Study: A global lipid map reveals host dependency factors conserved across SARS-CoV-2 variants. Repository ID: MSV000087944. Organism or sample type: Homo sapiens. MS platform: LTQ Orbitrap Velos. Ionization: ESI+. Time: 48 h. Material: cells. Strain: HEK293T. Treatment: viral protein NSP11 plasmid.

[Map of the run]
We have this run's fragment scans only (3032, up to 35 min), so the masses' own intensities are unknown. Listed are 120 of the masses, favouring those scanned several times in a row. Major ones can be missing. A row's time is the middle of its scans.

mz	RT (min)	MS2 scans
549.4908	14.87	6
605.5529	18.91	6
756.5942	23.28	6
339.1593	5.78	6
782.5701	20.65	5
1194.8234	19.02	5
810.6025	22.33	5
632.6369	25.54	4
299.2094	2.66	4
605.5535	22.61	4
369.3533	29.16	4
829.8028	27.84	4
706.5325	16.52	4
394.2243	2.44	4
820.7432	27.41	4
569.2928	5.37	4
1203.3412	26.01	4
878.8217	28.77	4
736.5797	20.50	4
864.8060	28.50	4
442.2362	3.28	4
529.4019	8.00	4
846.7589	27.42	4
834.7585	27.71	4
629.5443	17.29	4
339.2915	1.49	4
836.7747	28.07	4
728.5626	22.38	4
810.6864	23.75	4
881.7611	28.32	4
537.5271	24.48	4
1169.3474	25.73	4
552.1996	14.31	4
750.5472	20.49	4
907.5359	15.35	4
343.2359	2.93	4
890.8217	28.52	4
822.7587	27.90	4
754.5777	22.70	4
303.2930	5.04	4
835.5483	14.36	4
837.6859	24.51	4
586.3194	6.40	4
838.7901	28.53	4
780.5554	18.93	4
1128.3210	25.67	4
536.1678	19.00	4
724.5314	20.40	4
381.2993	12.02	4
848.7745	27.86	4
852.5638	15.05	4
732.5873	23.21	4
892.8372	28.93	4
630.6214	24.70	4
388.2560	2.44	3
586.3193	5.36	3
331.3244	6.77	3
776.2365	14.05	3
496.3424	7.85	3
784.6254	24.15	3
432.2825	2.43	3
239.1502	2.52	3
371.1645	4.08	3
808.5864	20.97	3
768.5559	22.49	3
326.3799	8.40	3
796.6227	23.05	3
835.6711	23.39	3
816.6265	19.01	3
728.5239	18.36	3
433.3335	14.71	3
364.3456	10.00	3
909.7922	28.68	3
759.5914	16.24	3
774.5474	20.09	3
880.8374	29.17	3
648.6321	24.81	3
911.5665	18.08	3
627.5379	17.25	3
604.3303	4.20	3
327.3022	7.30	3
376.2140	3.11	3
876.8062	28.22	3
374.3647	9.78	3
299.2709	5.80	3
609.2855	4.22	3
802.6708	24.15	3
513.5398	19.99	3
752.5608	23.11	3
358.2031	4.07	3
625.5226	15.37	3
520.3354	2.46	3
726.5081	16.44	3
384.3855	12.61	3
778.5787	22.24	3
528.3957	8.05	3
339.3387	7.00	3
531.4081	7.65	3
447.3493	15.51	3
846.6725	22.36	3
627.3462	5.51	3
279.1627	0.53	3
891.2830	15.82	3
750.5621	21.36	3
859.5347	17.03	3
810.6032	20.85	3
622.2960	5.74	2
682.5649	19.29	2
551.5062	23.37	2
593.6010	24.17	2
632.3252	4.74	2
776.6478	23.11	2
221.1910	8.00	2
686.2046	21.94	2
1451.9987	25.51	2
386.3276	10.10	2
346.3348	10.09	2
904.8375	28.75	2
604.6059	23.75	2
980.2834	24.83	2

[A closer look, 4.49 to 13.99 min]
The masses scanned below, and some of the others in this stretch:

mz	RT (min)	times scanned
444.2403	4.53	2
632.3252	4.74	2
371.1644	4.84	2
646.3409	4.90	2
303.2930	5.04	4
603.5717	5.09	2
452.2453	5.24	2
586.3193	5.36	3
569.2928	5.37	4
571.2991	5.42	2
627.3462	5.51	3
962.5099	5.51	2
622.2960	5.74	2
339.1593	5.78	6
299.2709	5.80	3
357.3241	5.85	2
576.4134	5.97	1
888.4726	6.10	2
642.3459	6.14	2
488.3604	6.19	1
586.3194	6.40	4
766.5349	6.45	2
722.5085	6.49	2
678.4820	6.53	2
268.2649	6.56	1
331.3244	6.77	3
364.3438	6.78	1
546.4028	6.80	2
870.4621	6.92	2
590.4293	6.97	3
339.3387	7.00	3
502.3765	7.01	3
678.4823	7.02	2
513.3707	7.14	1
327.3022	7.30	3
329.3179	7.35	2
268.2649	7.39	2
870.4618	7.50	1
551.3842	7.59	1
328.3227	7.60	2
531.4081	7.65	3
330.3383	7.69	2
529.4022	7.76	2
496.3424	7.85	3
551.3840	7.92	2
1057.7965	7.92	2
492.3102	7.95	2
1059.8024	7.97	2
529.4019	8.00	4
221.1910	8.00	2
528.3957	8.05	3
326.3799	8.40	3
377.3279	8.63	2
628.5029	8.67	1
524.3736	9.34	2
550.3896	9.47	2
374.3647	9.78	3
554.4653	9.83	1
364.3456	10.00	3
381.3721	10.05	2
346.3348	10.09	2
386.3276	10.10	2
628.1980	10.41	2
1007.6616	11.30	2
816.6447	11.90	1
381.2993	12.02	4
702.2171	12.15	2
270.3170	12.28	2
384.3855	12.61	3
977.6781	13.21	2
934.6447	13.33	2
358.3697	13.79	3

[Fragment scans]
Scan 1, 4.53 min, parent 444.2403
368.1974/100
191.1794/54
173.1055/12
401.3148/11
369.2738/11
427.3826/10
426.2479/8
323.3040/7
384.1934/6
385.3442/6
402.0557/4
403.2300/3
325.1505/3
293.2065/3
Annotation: Tentative composition C25H34NO6+. A better scan would help confirm this.

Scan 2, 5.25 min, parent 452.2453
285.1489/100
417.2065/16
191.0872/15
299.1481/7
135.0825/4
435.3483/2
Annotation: Tentative composition C27H34NO5+.

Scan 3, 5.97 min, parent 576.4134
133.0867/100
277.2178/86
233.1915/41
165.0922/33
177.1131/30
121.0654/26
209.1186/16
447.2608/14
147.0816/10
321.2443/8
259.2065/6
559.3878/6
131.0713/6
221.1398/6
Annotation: Ion formula C30H58NO9+; adduct and structure open. Confidence 1.00. Likely class: Benzene and substituted derivatives.

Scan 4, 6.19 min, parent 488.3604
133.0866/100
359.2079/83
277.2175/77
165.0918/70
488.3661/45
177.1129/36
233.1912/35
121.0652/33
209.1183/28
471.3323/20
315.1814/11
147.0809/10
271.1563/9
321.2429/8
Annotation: Ion formula C26H50NO7+; adduct and structure open. Confidence 1.00.

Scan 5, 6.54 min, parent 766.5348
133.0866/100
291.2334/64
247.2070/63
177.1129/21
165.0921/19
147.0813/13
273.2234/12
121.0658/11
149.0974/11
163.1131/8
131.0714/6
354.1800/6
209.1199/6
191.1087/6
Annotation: Peaks explained: 291.2334 C19H31O2+, 247.2070 C17H27O+, 177.1129 C8H17O4+, 165.0921 C10H13O2+, 147.0813 C10H11O+, 133.0866 C6H13O3+. Tentatively CCCCCCCCCc1ccc(OCCOCCOCCOCCOCCOCCOCCOCCOCCOCCOCCOCCO)cc1 or a related isomer (C39H72O13, [M+NH4]+). Confidence 0.52. Likely class: Phenol ethers.
Possible structures for C39H72O13 [M+NH4]+ (probability):
  CCCCCCCCCc1ccc(OCCOCCOCCOCCOCCOCCOCCOCCOCCOCCOCCOCCO)cc1 36%
  CCC(C)CCC(CC)c1ccc(OCCOCCOCCOCCOCCOCCOCCOCCOCCOCCOCCOCCO)cc1 4%
  CCCCCCC(C)(C)c1ccc(OCCOCCOCCOCCOCCOCCOCCOCCOCCOCCOCCOCCO)cc1 3%
  other 57%

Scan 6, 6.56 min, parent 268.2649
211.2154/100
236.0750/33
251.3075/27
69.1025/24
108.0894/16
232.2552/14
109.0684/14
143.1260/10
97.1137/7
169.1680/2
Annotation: Tentative composition C17H34NO+. A better scan would help confirm this. Much of the strong signal is not assigned to this ion.

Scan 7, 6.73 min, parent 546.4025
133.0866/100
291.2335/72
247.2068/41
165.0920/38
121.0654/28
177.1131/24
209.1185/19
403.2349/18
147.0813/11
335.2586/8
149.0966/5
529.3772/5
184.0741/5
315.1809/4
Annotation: Assigned ions: 291.2335 C19H31O2+, 247.2068 C17H27O+, 165.0920 C10H13O2+. Tentatively CCCCCCCCCc1ccc(OCCOCCOCCOCCOCCOCCOCCO)cc1 or a related isomer (C29H52O8, [M+NH4]+). Confidence 0.51.
Possible structures for C29H52O8 [M+NH4]+ (probability):
  CCCCCCCCCc1ccc(OCCOCCOCCOCCOCCOCCOCCO)cc1 21%
  CCCCCCC(C)(C)c1ccc(OCCOCCOCCOCCOCCOCCOCCO)cc1 17%
  other 62%

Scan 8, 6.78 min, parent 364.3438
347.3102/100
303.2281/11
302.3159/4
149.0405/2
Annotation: Tentative composition C20H46NO4+. Another ion of the same compound would help confirm this. Much of the strong signal is not assigned to this ion.

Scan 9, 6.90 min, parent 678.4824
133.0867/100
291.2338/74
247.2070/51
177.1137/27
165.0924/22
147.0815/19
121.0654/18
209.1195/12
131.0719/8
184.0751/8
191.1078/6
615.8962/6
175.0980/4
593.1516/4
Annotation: Tentatively CCCCCCCCCc1ccc(OCCOCCOCCOCCOCCOCCOCCOCCOCCOCCO)cc1 or a related isomer (C35H64O11, [M+NH4]+). Confidence 0.52.
Possible structures for C35H64O11 [M+NH4]+ (probability):
  CCCCCCCCCc1ccc(OCCOCCOCCOCCOCCOCCOCCOCCOCCOCCO)cc1 34%
  CC(C)CC(C)CC(C)c1ccc(OCCOCCOCCOCCOCCOCCOCCOCCOCCOCCO)cc1 6%
  CCC(C)CCC(CC)c1ccc(OCCOCCOCCOCCOCCOCCOCCOCCOCCOCCO)cc1 6%
  CCCCCCC(C)(C)c1ccc(OCCOCCOCCOCCOCCOCCOCCOCCOCCOCCO)cc1 4%
  CC(C)CCCCCCc1ccc(OCCOCCOCCOCCOCCOCCOCCOCCOCCOCCO)cc1 3%
  other 47%

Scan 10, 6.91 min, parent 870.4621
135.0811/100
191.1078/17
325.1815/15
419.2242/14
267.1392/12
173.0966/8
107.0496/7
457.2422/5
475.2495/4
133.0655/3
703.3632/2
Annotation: Likely formula C54H60O9 ([M+NH4]+, ion C54H64NO9+). Confidence 0.83.
Possible structures for C54H60O9 [M+NH4]+ (probability):
  CC(C)(c1ccc(O)cc1)c1ccc(OCC(O)COc2ccc(C(C)(C)c3ccc(OCC(O)COc4ccc(C(C)(C)c5ccc(OCC6CO6)cc5)cc4)cc3)cc2)cc1 (in silico) 20%
  CC1(C)c2ccc(cc2)OCC(O)COc2ccc(cc2)C(C)(C)c2ccc(cc2)OCC(O)COc2ccc(cc2)C(C)(C)c2ccc(cc2)OCC(O)COc2ccc1cc2 4%
  other 76%

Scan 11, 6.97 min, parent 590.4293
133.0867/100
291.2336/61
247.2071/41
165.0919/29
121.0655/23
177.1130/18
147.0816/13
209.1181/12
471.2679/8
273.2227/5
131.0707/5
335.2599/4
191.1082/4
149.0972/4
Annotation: Tentatively CCCCCCCCCc1ccc(OCCOCCOCCOCCOCCOCCOCCOCCO)cc1 or a related isomer (C31H56O9, [M+NH4]+). Confidence 0.52.
Possible structures for C31H56O9 [M+NH4]+ (probability):
  CCCCCCCCCc1ccc(OCCOCCOCCOCCOCCOCCOCCOCCO)cc1 29%
  CCC(C)CCC(CC)c1ccc(OCCOCCOCCOCCOCCOCCOCCOCCO)cc1 4%
  CCCCCCC(C)(C)c1ccc(OCCOCCOCCOCCOCCOCCOCCOCCO)cc1 4%
  CCCCC(CCCC)c1ccc(OCCOCCOCCOCCOCCOCCOCCOCCO)cc1 3%
  other 60%

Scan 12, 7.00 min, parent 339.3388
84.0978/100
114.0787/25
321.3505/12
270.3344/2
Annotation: Tentative composition C21H43N2O+. A better scan would help confirm this. Much of the strong signal is not assigned to this ion.

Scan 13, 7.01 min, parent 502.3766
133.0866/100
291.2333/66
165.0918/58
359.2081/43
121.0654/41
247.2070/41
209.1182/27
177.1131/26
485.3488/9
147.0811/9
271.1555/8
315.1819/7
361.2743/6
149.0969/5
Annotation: Tentatively CCCCCCCCCc1ccc(OCCOCCOCCOCCOCCOCCO)cc1 or a related isomer (C27H48O7, [M+NH4]+). Confidence 0.52. Likely class: Benzene and substituted derivatives.
Possible structures for C27H48O7 [M+NH4]+ (probability):
  CCCCCCCCCc1ccc(OCCOCCOCCOCCOCCOCCO)cc1 37%
  CCCCCCC(C)(C)c1ccc(OCCOCCOCCOCCOCCOCCO)cc1 29%
  CCC(C)CCC(CC)c1ccc(OCCOCCOCCOCCOCCOCCO)cc1 4%
  other 30%

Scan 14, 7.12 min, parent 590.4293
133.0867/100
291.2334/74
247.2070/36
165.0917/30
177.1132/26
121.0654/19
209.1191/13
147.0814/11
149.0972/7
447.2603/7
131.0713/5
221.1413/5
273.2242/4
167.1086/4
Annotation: Peaks explained: 291.2334 C19H31O2+, 247.2070 C17H27O+, 165.0917 C10H13O2+, 121.0654 C8H9O+. Tentatively CCCCCCCCCc1ccc(OCCOCCOCCOCCOCCOCCOCCOCCO)cc1 or a related isomer (C31H56O9, [M+NH4]+). Confidence 0.52.
Possible structures for C31H56O9 [M+NH4]+ (probability):
  CCCCCCCCCc1ccc(OCCOCCOCCOCCOCCOCCOCCOCCO)cc1 32%
  CCCCCCC(C)(C)c1ccc(OCCOCCOCCOCCOCCOCCOCCOCCO)cc1 6%
  CCC(C)CCC(CC)c1ccc(OCCOCCOCCOCCOCCOCCOCCOCCO)cc1 4%
  CCCCC(CCCC)c1ccc(OCCOCCOCCOCCOCCOCCOCCOCCO)cc1 4%
  CCCCCC(C)(CC)c1ccc(OCCOCCOCCOCCOCCOCCOCCOCCO)cc1 3%
  other 51%

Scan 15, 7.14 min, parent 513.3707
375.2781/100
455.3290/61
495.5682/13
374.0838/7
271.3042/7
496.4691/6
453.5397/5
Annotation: Ranked ion formulas (unconfirmed): C31H49N2O4+ 0.29. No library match.

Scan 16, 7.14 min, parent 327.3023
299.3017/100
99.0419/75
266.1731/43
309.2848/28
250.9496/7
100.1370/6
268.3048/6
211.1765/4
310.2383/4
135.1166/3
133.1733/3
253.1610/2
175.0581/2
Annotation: Tentative composition C19H39N2O2+. A better scan would help confirm this. Much of the strong signal is not assigned to this ion.

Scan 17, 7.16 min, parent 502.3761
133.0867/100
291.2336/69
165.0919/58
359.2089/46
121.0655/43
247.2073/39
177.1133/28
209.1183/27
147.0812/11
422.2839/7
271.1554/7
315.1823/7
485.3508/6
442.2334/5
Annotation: Tentatively CCCCCCCCCc1ccc(OCCOCCOCCOCCOCCOCCO)cc1 or a related isomer (C27H48O7, [M+NH4]+). Confidence 0.52. Likely class: Benzene and substituted derivatives.
Possible structures for C27H48O7 [M+NH4]+ (probability):
  CCCCCCCCCc1ccc(OCCOCCOCCOCCOCCOCCO)cc1 37%
  CCCCCCC(C)(C)c1ccc(OCCOCCOCCOCCOCCOCCO)cc1 29%
  CCC(C)CCC(CC)c1ccc(OCCOCCOCCOCCOCCOCCO)cc1 4%
  other 30%

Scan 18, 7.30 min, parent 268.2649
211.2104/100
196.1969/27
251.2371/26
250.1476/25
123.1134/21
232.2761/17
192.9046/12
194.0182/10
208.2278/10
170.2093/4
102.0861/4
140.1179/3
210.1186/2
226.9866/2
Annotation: Tentative composition C17H34NO+. A better scan would help confirm this. Much of the strong signal is not assigned to this ion.

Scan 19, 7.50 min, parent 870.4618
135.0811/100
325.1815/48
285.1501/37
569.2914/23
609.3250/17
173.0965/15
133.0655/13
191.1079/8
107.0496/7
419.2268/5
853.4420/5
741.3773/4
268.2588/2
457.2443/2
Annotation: Assigned ions: 569.2914 C36H41O6+, 325.1815 C21H25O3+, 285.1501 C18H21O3+, 135.0811 C9H11O+. Likely formula C54H60O9 ([M+NH4]+, ion C54H64NO9+). Confidence 0.82. Likely class: Benzene and substituted derivatives.
Possible structures for C54H60O9 [M+NH4]+ (probability):
  CC1(C)c2ccc(cc2)OCC(O)COc2ccc(cc2)C(C)(C)c2ccc(cc2)OCC(O)COc2ccc(cc2)C(C)(C)c2ccc(cc2)OCC(O)COc2ccc1cc2 16%
  CC(C)(c1ccc(O)cc1)c1ccc(OCC(O)COc2ccc(C(C)(C)c3ccc(OCC(O)COc4ccc(C(C)(C)c5ccc(OCC6CO6)cc5)cc4)cc3)cc2)cc1 (in silico) 6%
  C=C(C)c1ccccc1OCC(O)COc1ccc(C(C)(C)c2ccc(OCC(O)COc3ccc(C(C)(C)c4ccc(OCC(O)COc5ccccc5)cc4)cc3)cc2)cc1 (in silico) 3%
  other 75%

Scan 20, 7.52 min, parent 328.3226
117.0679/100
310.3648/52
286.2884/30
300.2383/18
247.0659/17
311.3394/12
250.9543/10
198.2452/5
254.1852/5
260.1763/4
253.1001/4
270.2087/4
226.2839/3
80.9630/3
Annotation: Tentative composition C20H42NO2+. Much of the strong signal is not assigned to this ion.

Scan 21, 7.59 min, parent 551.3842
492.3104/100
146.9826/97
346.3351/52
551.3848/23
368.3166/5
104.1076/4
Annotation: Mass differences fit C3H9N to 492.3104. Tentative composition C32H52N2NaO4+. Another ion of the same compound would help confirm this.

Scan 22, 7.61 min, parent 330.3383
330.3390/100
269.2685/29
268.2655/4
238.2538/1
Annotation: Ion formula C20H44NO2+; adduct and structure open. A better scan would help confirm this.

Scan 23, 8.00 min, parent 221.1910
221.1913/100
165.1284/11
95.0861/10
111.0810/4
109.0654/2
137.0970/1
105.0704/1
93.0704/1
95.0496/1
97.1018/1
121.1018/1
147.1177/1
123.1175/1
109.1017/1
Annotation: Likely formula C15H24O ([M+H]+, ion C15H25O+). Confidence 0.98.

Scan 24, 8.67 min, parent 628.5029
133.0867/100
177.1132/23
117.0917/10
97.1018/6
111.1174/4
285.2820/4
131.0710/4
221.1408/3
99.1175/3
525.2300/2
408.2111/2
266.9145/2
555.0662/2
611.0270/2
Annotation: Assigned product ions: 177.1132 C8H17O4+, 133.0867 C6H13O3+. Likely formula C32H66O10 ([M+NH4]+, ion C32H70NO10+). Confidence 0.75. Likely class: Organooxygen compounds.
Possible structures for C32H66O10 [M+NH4]+ (probability):
  CCCCCCCCCCCCCCOCCOCCOCCOCCOCCOCCOCCOCCOCCO 51%
  other 49%

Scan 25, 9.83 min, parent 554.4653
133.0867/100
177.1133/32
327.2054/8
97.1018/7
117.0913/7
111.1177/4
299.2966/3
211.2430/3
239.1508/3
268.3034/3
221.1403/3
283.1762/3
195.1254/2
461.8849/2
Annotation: Assigned product ions: 117.0913 C6H13O2+, 97.1018 C7H13+. Likely formula C29H60O8 ([M+NH4]+, ion C29H64NO8+). Confidence 0.94. Likely class: Organooxygen compounds.
Possible structures for C29H60O8 [M+NH4]+ (probability):
  CCCCCCCCCCCCCCCOCCOCCOCCOCCOCCOCCOCCO 53%
  other 47%

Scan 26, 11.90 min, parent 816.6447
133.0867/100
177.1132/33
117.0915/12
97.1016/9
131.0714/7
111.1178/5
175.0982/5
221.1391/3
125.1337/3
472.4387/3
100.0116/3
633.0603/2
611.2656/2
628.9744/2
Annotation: Likely formula C42H86O13 ([M+NH4]+, ion C42H90NO13+). Confidence 0.92. Likely class: Organooxygen compounds.
Possible structures for C42H86O13 [M+NH4]+ (probability):
  CCCCCCCCCCCCCCCCCCOCCOCCOCCOCCOCCOCCOCCOCCOCCOCCOCCOCCO 49%
  other 51%

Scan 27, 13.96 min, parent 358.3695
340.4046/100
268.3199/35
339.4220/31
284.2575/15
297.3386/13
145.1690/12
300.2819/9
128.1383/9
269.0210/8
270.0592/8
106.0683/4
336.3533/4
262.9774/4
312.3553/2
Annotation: Tentative composition C22H48NO2+. Much of the strong signal is not assigned to this ion.

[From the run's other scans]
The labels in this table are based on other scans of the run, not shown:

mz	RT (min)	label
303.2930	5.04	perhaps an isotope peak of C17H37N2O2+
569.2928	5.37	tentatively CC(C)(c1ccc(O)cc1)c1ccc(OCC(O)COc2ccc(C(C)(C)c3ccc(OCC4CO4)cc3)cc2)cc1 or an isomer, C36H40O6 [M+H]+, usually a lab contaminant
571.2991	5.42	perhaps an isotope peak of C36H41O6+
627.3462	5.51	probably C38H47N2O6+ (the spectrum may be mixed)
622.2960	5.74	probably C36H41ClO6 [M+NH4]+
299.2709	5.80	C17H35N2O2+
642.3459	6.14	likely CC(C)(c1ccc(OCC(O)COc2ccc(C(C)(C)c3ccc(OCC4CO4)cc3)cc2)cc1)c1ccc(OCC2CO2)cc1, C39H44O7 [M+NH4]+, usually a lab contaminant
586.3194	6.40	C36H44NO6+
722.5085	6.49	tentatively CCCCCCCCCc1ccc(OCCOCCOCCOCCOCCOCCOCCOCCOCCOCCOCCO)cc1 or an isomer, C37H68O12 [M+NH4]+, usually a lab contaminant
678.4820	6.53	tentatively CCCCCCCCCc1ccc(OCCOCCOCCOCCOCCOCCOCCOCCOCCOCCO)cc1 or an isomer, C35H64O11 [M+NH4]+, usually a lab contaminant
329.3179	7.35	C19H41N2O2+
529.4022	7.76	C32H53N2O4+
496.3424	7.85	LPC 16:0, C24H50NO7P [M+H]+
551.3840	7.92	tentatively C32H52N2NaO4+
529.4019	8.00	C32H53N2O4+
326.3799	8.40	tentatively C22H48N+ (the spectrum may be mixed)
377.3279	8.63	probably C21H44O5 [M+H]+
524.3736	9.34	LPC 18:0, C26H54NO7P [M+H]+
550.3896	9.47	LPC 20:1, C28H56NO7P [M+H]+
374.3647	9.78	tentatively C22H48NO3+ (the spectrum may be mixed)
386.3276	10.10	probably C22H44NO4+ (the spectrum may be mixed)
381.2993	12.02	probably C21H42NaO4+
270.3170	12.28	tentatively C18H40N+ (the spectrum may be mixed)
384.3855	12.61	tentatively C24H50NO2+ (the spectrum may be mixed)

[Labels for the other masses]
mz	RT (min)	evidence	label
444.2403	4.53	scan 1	tentatively C25H34NO6+
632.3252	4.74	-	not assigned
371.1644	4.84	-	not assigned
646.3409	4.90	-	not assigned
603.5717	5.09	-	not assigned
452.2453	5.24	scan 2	tentatively C27H34NO5+
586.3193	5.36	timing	probably [M+NH4]+ of the molecule that gives 569.2928 (C36H40O6), usually a lab contaminant
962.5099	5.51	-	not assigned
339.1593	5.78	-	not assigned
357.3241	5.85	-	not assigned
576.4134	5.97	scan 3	C30H58NO9+, in a PEG-type series, so probably a contaminant
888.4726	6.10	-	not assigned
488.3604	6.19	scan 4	C26H50NO7+, in a PEG-type series, so probably a contaminant
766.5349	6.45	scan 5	tentatively CCCCCCCCCc1ccc(OCCOCCOCCOCCOCCOCCOCCOCCOCCOCCOCCOCCO)cc1 or an isomer, C39H72O13 [M+NH4]+, usually a lab contaminant
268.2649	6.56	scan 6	tentatively C17H34NO+ (the spectrum may be mixed)
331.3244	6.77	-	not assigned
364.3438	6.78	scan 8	tentatively C20H46NO4+ (the spectrum may be mixed)
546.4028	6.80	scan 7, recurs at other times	tentatively CCCCCCCCCc1ccc(OCCOCCOCCOCCOCCOCCOCCO)cc1 or an isomer, C29H52O8 [M+NH4]+, usually a lab contaminant (perhaps background, or a peak's tail)
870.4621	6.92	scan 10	probably C54H60O9 [M+NH4]+
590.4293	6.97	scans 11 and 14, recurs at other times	tentatively CCCCCCCCCc1ccc(OCCOCCOCCOCCOCCOCCOCCOCCO)cc1 or an isomer, C31H56O9 [M+NH4]+, usually a lab contaminant (perhaps background, or a peak's tail)
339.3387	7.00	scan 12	tentatively C21H43N2O+ (the spectrum may be mixed)
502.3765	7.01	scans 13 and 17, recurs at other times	tentatively CCCCCCCCCc1ccc(OCCOCCOCCOCCOCCOCCO)cc1 or an isomer, C27H48O7 [M+NH4]+, usually a lab contaminant (perhaps background, or a peak's tail)
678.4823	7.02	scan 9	tentatively CCCCCCCCCc1ccc(OCCOCCOCCOCCOCCOCCOCCOCCOCCOCCO)cc1 or an isomer, C35H64O11 [M+NH4]+, usually a lab contaminant
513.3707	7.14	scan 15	not assigned
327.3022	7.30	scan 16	tentatively C19H39N2O2+ (the spectrum may be mixed)
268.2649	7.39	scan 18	tentatively C17H34NO+ (the spectrum may be mixed)
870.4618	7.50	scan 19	probably C54H60O9 [M+NH4]+
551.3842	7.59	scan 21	tentatively C32H52N2NaO4+
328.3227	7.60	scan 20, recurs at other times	tentatively C20H42NO2+ (the spectrum may be mixed) (perhaps background, or a peak's tail)
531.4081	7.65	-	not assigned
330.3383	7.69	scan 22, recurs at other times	probably C20H44NO2+ (perhaps background, or a peak's tail)
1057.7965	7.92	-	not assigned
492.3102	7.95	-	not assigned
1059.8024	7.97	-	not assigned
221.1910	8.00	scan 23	probably C15H24O [M+H]+
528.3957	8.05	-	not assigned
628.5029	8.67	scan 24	probably C32H66O10 [M+NH4]+
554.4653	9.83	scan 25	probably C29H60O8 [M+NH4]+
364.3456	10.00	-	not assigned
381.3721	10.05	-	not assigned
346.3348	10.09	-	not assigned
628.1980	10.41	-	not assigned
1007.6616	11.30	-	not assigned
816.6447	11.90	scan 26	probably C42H86O13 [M+NH4]+
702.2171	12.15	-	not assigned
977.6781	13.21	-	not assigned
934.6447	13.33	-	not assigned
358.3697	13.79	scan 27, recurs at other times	tentatively C22H48NO2+ (the spectrum may be mixed) (perhaps background, or a peak's tail)

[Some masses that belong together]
- At 5.37 min, 2 masses probably come from one molecule, tentatively CC(C)(c1ccc(O)cc1)c1ccc(OCC(O)COc2ccc(C(C)(C)c3ccc(OCC4CO4)cc3)cc2)cc1 or an isomer (C36H40O6), usually a lab contaminant: 569.2928 [M+H]+ and 586.3193 [M+NH4]+.